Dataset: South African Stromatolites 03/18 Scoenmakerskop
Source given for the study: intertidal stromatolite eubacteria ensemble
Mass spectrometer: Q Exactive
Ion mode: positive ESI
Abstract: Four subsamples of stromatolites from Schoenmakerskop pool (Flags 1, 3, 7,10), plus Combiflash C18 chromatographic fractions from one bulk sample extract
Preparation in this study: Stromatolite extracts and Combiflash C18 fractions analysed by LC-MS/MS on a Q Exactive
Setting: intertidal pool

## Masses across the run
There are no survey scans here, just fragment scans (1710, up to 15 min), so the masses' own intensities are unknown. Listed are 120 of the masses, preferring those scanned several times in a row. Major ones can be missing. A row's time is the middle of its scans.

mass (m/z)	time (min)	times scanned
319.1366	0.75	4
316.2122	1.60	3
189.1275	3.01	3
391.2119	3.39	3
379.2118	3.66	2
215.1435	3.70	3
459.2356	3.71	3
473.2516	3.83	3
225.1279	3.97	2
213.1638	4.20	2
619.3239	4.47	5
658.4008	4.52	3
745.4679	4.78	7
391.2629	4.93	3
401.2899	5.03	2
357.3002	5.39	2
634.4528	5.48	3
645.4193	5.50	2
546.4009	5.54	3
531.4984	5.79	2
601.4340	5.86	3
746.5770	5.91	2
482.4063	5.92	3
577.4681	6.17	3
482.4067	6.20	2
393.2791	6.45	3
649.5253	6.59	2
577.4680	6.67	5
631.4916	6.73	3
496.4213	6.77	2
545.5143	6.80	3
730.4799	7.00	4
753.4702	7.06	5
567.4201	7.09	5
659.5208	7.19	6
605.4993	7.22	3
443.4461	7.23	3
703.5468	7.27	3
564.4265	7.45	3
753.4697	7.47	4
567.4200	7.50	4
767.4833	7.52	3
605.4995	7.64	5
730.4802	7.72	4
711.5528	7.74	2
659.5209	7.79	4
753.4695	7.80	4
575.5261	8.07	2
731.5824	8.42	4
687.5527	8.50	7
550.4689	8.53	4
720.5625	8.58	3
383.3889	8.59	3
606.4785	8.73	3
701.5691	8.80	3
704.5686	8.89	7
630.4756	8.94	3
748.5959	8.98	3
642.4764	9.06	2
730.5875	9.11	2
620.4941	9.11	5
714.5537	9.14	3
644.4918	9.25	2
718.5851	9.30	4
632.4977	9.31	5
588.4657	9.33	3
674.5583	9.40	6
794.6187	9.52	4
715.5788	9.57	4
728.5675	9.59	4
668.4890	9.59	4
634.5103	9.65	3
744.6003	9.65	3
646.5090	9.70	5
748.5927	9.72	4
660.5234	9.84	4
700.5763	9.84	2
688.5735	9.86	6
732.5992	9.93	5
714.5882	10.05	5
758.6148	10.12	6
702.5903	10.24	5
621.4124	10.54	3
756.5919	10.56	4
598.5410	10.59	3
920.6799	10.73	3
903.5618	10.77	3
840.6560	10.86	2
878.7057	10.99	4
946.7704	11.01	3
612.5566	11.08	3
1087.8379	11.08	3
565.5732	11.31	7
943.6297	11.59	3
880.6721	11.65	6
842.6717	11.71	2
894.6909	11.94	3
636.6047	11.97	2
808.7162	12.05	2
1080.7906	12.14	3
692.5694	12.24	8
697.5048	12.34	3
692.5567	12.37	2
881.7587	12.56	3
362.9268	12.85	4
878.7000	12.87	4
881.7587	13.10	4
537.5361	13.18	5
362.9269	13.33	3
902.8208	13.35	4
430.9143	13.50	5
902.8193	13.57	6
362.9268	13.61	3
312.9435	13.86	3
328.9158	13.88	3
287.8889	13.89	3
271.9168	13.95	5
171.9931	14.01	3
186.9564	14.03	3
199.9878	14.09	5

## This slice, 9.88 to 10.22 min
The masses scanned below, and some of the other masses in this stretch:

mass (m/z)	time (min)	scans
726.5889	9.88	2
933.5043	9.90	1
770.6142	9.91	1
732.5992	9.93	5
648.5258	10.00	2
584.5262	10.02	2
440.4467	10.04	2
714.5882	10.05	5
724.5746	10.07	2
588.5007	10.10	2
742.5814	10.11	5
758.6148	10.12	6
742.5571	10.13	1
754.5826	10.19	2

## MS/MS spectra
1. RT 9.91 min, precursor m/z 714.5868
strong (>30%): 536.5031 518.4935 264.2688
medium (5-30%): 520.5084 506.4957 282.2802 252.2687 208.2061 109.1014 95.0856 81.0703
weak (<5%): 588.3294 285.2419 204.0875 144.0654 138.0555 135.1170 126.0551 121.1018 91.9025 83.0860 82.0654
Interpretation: Lipid: HexCer 18:1;O2/17:0 (C41H79NO8, [M+H]+).
Peak formulas, by exact mass: 81.0703: C6H9+; 95.0856: C7H11+; 109.1014: C8H13+; 208.2061: C14H26N+; 252.2687: C17H34N+; 264.2688: C18H34N+; 282.2802: C18H36NO+; 506.4957: C33H64NO2+; 518.4935: C34H64NO2+ loss of C7H16O6; 520.5084: C34H66NO2+ loss of C7H14O6; 536.5031: C34H66NO3+ loss of C7H14O5

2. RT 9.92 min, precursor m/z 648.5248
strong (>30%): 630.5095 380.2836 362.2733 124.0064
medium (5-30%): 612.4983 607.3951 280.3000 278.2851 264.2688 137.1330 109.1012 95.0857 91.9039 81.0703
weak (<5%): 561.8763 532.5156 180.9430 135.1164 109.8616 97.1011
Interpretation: [M+H]+ of C36H73NO6S; a weak lead is CCCCCCCCCCCCCCCCC(O)C(=O)NC(CS(=O)(=O)O)C(O)CCCCCCCCCCCCCCC or something close to it. Likely class: Fatty Acyls. A better scan would help confirm this.
Ranked candidates for C36H73NO6S [M+H]+: CCCCCCCCCCCCCCCCC(O)C(=O)NC(CS(=O)(=O)O)C(O)CCCCCCCCCCCCCCC (0.31); not listed (0.69)
Peak formulas, by exact mass: 81.0703: C6H9+; 95.0857: C7H11+; 97.1011: C7H13+; 109.1012: C8H13+; 124.0064: C2H6NO3S+; 137.1330: C10H17+; 264.2688: C18H34N+; 278.2851: C19H36N+; 280.3000: C19H38N+; 362.2733: C19H40NO3S+; 380.2836: C19H42NO4S+

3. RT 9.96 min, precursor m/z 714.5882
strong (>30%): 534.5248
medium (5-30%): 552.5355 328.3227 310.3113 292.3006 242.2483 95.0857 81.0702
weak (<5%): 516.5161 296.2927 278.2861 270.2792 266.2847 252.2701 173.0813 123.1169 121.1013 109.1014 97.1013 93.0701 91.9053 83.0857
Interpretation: Likely formula C41H79NO8 ([M+H]+, ion C41H80NO8+). Likely class: Sphingolipids.
Peak formulas, by exact mass: 81.0702: C6H9+; 95.0857: C7H11+; 109.1014: C8H13+; 242.2483: C15H32NO+; 292.3006: C20H38N+; 310.3113: C20H40NO+; 328.3227: C20H42NO2+; 534.5248: C35H68NO2+ loss of C6H12O6; 552.5355: C35H70NO3+ loss of C6H10O5

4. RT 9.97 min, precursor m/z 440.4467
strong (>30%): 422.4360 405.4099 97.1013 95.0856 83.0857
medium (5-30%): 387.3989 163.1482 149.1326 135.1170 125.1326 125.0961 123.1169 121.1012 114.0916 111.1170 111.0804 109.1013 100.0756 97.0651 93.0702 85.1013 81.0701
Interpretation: Likely formula C28H57NO2 ([M+H]+, ion C28H58NO2+). Likely class: Fatty Acyls.
Peak formulas, by exact mass: 81.0701: C6H9+; 83.0857: C6H11+; 85.1013: C6H13+; 93.0702: C7H9+; 95.0856: C7H11+; 97.0651: C6H9O+; 97.1013: C7H13+; 100.0756: C5H10NO+; 109.1013: C8H13+; 111.0804: C7H11O+; 111.1170: C8H15+; 114.0916: C6H12NO+; 123.1169: C9H15+; 125.0961: C8H13O+; 125.1326: C9H17+; 135.1170: C10H15+; 149.1326: C11H17+; 163.1482: C12H19+; 387.3989: C28H51+ loss of 2 H2O + NH3; 405.4099: C28H53O+ loss of H2O + NH3; 422.4360: C28H56NO+ loss of H2O

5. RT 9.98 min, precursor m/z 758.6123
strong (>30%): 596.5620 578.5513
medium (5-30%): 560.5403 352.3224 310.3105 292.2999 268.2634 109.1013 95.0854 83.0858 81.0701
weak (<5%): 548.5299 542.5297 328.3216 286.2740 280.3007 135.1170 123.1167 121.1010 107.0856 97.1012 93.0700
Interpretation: Lipid HexCer 37:1;O3 (C43H83NO9, [M+H]+); chains and positions are not fixed.
Peak formulas, by exact mass: 81.0701: C6H9+; 83.0858: C6H11+; 95.0854: C7H11+; 109.1013: C8H13+; 268.2634: C17H34NO+; 292.2999: C20H38N+; 310.3105: C20H40NO+; 352.3224: C22H42NO2+; 560.5403: C37H70NO2+ loss of C6H14O7; 578.5513: C37H72NO3+ loss of C6H12O6; 596.5620: C37H74NO4+ loss of C6H10O5

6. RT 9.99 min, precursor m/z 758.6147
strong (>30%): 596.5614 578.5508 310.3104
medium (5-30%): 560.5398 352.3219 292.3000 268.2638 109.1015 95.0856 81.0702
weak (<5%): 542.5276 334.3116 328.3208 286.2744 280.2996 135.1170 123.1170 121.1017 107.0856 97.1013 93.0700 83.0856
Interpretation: Lipid HexCer 37:1;O3 (C43H83NO9, [M+H]+); chains and positions are not fixed.
Peak formulas, by exact mass: 81.0702: C6H9+; 95.0856: C7H11+; 97.1013: C7H13+; 109.1015: C8H13+; 268.2638: C17H34NO+; 286.2744: C17H36NO2+; 292.3000: C20H38N+; 310.3104: C20H40NO+; 352.3219: C22H42NO2+; 560.5398: C37H70NO2+ loss of C6H14O7; 578.5508: C37H72NO3+ loss of C6H12O6; 596.5614: C37H74NO4+ loss of C6H10O5

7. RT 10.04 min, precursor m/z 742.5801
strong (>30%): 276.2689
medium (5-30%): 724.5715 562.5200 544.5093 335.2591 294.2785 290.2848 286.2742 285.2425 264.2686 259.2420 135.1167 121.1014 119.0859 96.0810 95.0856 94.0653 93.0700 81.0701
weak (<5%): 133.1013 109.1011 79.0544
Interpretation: Probably HexCer 36:2;O3, C42H79NO9, as [M+H]+.
Peak formulas, by exact mass: 79.0544: C6H7+; 81.0701: C6H9+; 93.0700: C7H9+; 94.0653: C6H8N+; 95.0856: C7H11+; 96.0810: C6H10N+; 109.1011: C8H13+; 119.0859: C9H11+; 133.1013: C10H13+; 135.1167: C10H15+; 259.2420: C19H31+; 264.2686: C18H34N+; 276.2689: C19H34N+; 285.2425: C17H33O3+; 286.2742: C17H36NO2+; 290.2848: C20H36N+; 294.2785: C19H36NO+; 335.2591: C21H35O3+; 544.5093: C36H66NO2+ loss of C6H14O7; 562.5200: C36H68NO3+ loss of C6H12O6; 724.5715: C42H78NO8+ loss of H2O

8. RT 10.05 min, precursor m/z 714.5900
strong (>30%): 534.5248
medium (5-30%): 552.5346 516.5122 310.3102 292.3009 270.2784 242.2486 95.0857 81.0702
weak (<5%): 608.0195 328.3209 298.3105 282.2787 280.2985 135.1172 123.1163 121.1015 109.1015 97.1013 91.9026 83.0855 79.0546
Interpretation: Likely formula C41H79NO8 ([M+H]+, ion C41H80NO8+). Likely class: Sphingolipids.
Peak formulas, by exact mass: 81.0702: C6H9+; 95.0857: C7H11+; 242.2486: C15H32NO+; 270.2784: C17H36NO+; 292.3009: C20H38N+; 298.3105: C19H40NO+; 310.3102: C20H40NO+; 516.5122: C35H66NO+ loss of C6H14O7; 534.5248: C35H68NO2+ loss of C6H12O6; 552.5346: C35H70NO3+ loss of C6H10O5

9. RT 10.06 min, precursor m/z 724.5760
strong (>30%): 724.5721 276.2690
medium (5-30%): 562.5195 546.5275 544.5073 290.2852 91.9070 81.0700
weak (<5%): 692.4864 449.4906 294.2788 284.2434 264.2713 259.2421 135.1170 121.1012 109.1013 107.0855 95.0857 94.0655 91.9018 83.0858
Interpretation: Lipid HexCer 36:3;O2 (C42H77NO8, [M+H]+); chains and positions are not fixed.
Peak formulas, by exact mass: 81.0700: C6H9+; 94.0655: C6H8N+; 135.1170: C10H15+; 259.2421: C19H31+; 276.2690: C19H34N+; 290.2852: C20H36N+; 544.5073: C36H66NO2+ loss of C6H12O6; 546.5275: C36H68NO2+ loss of C6H10O6; 562.5195: C36H68NO3+ loss of C6H10O5; 724.5721: C42H78NO8+ precursor

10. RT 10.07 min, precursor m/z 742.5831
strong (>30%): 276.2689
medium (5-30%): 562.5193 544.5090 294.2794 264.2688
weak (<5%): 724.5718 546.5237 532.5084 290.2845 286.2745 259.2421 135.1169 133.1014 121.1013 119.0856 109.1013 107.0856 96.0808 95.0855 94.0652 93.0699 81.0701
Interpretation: Probably HexCer 36:2;O3, C42H79NO9, as [M+H]+.
Peak formulas, by exact mass: 264.2688: C18H34N+; 276.2689: C19H34N+; 286.2745: C17H36NO2+; 294.2794: C19H36NO+; 544.5090: C36H66NO2+ loss of C6H14O7; 562.5193: C36H68NO3+ loss of C6H12O6

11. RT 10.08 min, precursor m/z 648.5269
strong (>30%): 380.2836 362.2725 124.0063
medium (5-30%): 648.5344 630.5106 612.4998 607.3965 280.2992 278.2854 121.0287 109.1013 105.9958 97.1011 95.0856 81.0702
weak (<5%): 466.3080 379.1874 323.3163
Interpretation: Ion formula probably C36H74NO6S+. A better scan would help confirm this.
Ranked candidates for C36H73NO6S [M+H]+: CCCCCCCCCCCCCCCCC(O)C(=O)NC(CS(=O)(=O)O)C(O)CCCCCCCCCCCCCCC (0.24); not listed (0.76)
Peak formulas, by exact mass: 81.0702: C6H9+; 95.0856: C7H11+; 97.1011: C7H13+; 105.9958: C2H4NO2S+; 109.1013: C8H13+; 121.0287: C7H5O2+; 124.0063: C2H6NO3S+; 278.2854: C19H36N+; 280.2992: C19H38N+; 362.2725: C19H40NO3S+; 380.2836: C19H42NO4S+; 612.4998: C36H70NO4S+ loss of 2 H2O; 630.5106: C36H72NO5S+ loss of H2O

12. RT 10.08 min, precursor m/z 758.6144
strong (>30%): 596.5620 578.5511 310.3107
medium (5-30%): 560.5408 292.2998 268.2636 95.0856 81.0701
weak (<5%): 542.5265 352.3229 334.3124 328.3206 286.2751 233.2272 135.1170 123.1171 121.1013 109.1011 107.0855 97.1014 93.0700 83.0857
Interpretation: Lipid HexCer 37:1;O3 (C43H83NO9, [M+H]+); chains and positions are not fixed.
Peak formulas, by exact mass: 81.0701: C6H9+; 95.0856: C7H11+; 97.1014: C7H13+; 135.1170: C10H15+; 268.2636: C17H34NO+; 292.2998: C20H38N+; 310.3107: C20H40NO+; 328.3206: C20H42NO2+; 352.3229: C22H42NO2+; 560.5408: C37H70NO2+ loss of C6H14O7; 578.5511: C37H72NO3+ loss of C6H12O6; 596.5620: C37H74NO4+ loss of C6H10O5

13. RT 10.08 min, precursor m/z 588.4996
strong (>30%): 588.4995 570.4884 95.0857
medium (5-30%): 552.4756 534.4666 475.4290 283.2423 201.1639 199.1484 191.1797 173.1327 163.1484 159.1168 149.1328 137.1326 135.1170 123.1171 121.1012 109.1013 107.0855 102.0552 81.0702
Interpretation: Likely formula C37H65NO4 ([M+H]+, ion C37H66NO4+). Likely class: Prenol lipids.
Ranked candidates for C37H65NO4 [M+H]+: CC(=O)NCC(O)C(O)C(O)CCC(C)C1CCC2(C)C1CCC1(C)C2CCC2C3(C)CCCC(C)(C)C3CCC21C (in silico) (0.15); CC(=O)OC(CN)C(O)C(O)CCC(C)C1CCC2(C)C1CCC1(C)C2CCC2C3(C)CCCC(C)(C)C3CCC21C (0.07); not listed (0.78)
Peak formulas, by exact mass: 81.0702: C6H9+; 95.0857: C7H11+; 102.0552: C4H8NO2+; 107.0855: C8H11+; 109.1013: C8H13+; 123.1171: C9H15+; 135.1170: C10H15+; 137.1326: C10H17+; 149.1328: C11H17+; 159.1168: C12H15+; 163.1484: C12H19+; 173.1327: C13H17+; 191.1797: C14H23+; 199.1484: C15H19+; 201.1639: C15H21+; 283.2423: C21H31+; 475.4290: C35H55+; 534.4666: C37H60NO+ loss of 3 H2O; 552.4756: C37H62NO2+ loss of 2 H2O; 570.4884: C37H64NO3+ loss of H2O; 588.4995: C37H66NO4+ precursor

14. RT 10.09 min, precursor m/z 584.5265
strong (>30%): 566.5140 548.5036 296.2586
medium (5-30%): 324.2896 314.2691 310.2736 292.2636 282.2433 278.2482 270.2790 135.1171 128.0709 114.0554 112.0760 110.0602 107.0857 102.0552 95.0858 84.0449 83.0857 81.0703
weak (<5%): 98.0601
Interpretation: Tentatively the lipid Cer 35:1;O4 (C35H69NO5, [M+H]+).
Peak formulas, by exact mass: 81.0703: C6H9+; 83.0857: C6H11+; 84.0449: C4H6NO+; 95.0858: C7H11+; 98.0601: C5H8NO+; 102.0552: C4H8NO2+; 107.0857: C8H11+; 110.0602: C6H8NO+; 112.0760: C6H10NO+; 114.0554: C5H8NO2+; 128.0709: C6H10NO2+; 135.1171: C10H15+; 270.2790: C17H36NO+; 278.2482: C18H32NO+; 282.2433: C17H32NO2+; 292.2636: C19H34NO+; 296.2586: C18H34NO2+; 310.2736: C19H36NO2+; 314.2691: C18H36NO3+; 324.2896: C20H38NO2+; 548.5036: C35H66NO3+ loss of 2 H2O; 566.5140: C35H68NO4+ loss of H2O

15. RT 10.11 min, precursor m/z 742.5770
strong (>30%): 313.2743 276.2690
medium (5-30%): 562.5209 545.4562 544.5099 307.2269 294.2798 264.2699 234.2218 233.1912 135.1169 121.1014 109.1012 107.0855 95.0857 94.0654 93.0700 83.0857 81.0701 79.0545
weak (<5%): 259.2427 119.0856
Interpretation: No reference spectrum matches. Formula candidates: C42H81NO7P+, score 0.82; C49H76NO4+, score 0.16. Top candidate: [M+H]+ of C42H80NO7P. Assuming C42H81NO7P+: peaks explained: 562.5209 C36H68NO3+, 545.4562 C35H61O4+, 544.5099 C36H66NO2+, 313.2743 C19H37O3+, 307.2269 C19H31O3+, 294.2798 C19H36NO+, 276.2690 C19H34N+, 264.2699 C18H34N+, 259.2427 C19H31+, 234.2218 C16H28N+, 233.1912 C16H25O+, 135.1169 C10H15+, 119.0856 C9H11+, 109.1012 C8H13+, 107.0855 C8H11+, 95.0857 C7H11+, 94.0654 C6H8N+, 93.0700 C7H9+, 83.0857 C6H11+, 81.0701 C6H9+, 79.0545 C6H7+.

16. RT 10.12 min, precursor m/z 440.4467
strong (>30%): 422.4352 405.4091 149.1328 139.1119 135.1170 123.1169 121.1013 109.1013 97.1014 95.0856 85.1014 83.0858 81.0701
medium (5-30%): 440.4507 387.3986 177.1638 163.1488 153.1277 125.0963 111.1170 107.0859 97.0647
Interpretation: Likely formula C28H57NO2 ([M+H]+, ion C28H58NO2+).
Peak formulas, by exact mass: 81.0701: C6H9+; 83.0858: C6H11+; 85.1014: C6H13+; 95.0856: C7H11+; 97.0647: C6H9O+; 97.1014: C7H13+; 107.0859: C8H11+; 109.1013: C8H13+; 111.1170: C8H15+; 123.1169: C9H15+; 125.0963: C8H13O+; 135.1170: C10H15+; 139.1119: C9H15O+; 149.1328: C11H17+; 153.1277: C10H17O+; 163.1488: C12H19+; 177.1638: C13H21+; 387.3986: C28H51+ loss of 2 H2O + NH3; 405.4091: C28H53O+ loss of H2O + NH3; 422.4352: C28H56NO+ loss of H2O; 440.4507: C28H58NO2+ precursor

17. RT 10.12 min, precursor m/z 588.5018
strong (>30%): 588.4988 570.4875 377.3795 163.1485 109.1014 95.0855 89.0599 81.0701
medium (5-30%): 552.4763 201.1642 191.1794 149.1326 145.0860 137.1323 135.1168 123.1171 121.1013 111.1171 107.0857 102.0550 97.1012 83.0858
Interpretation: Likely formula C37H65NO4 ([M+H]+, ion C37H66NO4+). Likely class: Prenol lipids.
Ranked candidates for C37H65NO4 [M+H]+: CC(=O)NCC(O)C(O)C(O)CCC(C)C1CCC2(C)C1CCC1(C)C2CCC2C3(C)CCCC(C)(C)C3CCC21C (in silico) (0.15); CC(=O)OC(CN)C(O)C(O)CCC(C)C1CCC2(C)C1CCC1(C)C2CCC2C3(C)CCCC(C)(C)C3CCC21C (0.07); not listed (0.78)
Peak formulas, by exact mass: 81.0701: C6H9+; 83.0858: C6H11+; 95.0855: C7H11+; 97.1012: C7H13+; 102.0550: C4H8NO2+; 107.0857: C8H11+; 109.1014: C8H13+; 111.1171: C8H15+; 123.1171: C9H15+; 135.1168: C10H15+; 137.1323: C10H17+; 145.0860: C7H13O3+; 149.1326: C11H17+; 163.1485: C12H19+; 191.1794: C14H23+; 201.1642: C15H21+; 377.3795: C26H49O+; 552.4763: C37H62NO2+ loss of 2 H2O; 570.4875: C37H64NO3+ loss of H2O; 588.4988: C37H66NO4+ precursor

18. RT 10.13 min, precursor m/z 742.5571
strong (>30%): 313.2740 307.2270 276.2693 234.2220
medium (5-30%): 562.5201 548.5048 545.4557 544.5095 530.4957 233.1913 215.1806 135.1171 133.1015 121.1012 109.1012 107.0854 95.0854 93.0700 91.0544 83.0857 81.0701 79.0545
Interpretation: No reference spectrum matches. No confident formula. By mass alone: 135.1171 C10H15+, 133.1015 C10H13+, 109.1012 C8H13+, 107.0854 C8H11+, 95.0854 C7H11+, 93.0700 C7H9+, 91.0544 C7H7+, 83.0857 C6H11+, 81.0701 C6H9+, 79.0545 C6H7+.

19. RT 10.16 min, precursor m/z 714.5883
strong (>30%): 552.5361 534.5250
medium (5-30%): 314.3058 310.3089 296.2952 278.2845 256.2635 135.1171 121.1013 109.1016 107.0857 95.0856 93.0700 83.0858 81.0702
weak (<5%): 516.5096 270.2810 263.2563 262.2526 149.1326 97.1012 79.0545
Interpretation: Likely formula C41H79NO8 ([M+H]+, ion C41H80NO8+).
Peak formulas, by exact mass: 81.0702: C6H9+; 83.0858: C6H11+; 93.0700: C7H9+; 95.0856: C7H11+; 97.1012: C7H13+; 107.0857: C8H11+; 109.1016: C8H13+; 135.1171: C10H15+; 149.1326: C11H17+; 256.2635: C16H34NO+; 278.2845: C19H36N+; 296.2952: C19H38NO+; 314.3058: C19H40NO2+; 534.5250: C35H68NO2+ loss of C6H12O6; 552.5361: C35H70NO3+ loss of C6H10O5

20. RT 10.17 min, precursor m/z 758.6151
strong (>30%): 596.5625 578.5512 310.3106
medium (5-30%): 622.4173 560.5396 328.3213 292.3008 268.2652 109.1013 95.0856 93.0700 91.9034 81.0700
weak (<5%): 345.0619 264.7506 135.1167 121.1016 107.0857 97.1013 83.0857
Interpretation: Lipid HexCer 37:1;O3 (C43H83NO9, [M+H]+); chains and positions are not fixed.
Peak formulas, by exact mass: 81.0700: C6H9+; 83.0857: C6H11+; 93.0700: C7H9+; 95.0856: C7H11+; 97.1013: C7H13+; 109.1013: C8H13+; 135.1167: C10H15+; 292.3008: C20H38N+; 310.3106: C20H40NO+; 328.3213: C20H42NO2+; 560.5396: C37H70NO2+ loss of C6H14O7; 578.5512: C37H72NO3+ loss of C6H12O6; 596.5625: C37H74NO4+ loss of C6H10O5

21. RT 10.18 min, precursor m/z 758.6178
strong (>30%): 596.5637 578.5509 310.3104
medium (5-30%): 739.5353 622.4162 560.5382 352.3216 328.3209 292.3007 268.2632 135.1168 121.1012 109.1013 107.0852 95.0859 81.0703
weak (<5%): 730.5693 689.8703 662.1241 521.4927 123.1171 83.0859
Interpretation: Lipid HexCer 37:1;O3 (C43H83NO9, [M+H]+); chains and positions are not fixed.
Peak formulas, by exact mass: 81.0703: C6H9+; 95.0859: C7H11+; 107.0852: C8H11+; 109.1013: C8H13+; 135.1168: C10H15+; 268.2632: C17H34NO+; 292.3007: C20H38N+; 310.3104: C20H40NO+; 328.3209: C20H42NO2+; 352.3216: C22H42NO2+; 521.4927: C34H65O3+; 560.5382: C37H70NO2+ loss of C6H14O7; 578.5509: C37H72NO3+ loss of C6H12O6; 596.5637: C37H74NO4+ loss of C6H10O5

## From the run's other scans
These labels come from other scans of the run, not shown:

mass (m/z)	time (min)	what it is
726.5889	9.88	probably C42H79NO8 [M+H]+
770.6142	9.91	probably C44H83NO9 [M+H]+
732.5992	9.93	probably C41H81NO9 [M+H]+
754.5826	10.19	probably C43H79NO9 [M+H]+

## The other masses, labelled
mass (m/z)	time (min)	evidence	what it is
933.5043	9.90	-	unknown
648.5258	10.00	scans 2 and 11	tentatively CCCCCCCCCCCCCCCCC(O)C(=O)NC(CS(=O)(=O)O)C(O)CCCCCCCCCCCCCCC or an isomer, C36H73NO6S [M+H]+
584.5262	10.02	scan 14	tentatively Cer 35:1;O4, C35H69NO5 [M+H]+
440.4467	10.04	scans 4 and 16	probably C28H57NO2 [M+H]+
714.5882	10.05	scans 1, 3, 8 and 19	HexCer 18:1;O2/17:0, C41H79NO8 [M+H]+
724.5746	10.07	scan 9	HexCer 36:3;O2, C42H77NO8 [M+H]+
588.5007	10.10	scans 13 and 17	probably C37H65NO4 [M+H]+
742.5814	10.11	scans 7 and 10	likely HexCer 36:2;O3, C42H79NO9 [M+H]+
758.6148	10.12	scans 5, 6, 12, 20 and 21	HexCer 37:1;O3, C43H83NO9 [M+H]+
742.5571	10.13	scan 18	unknown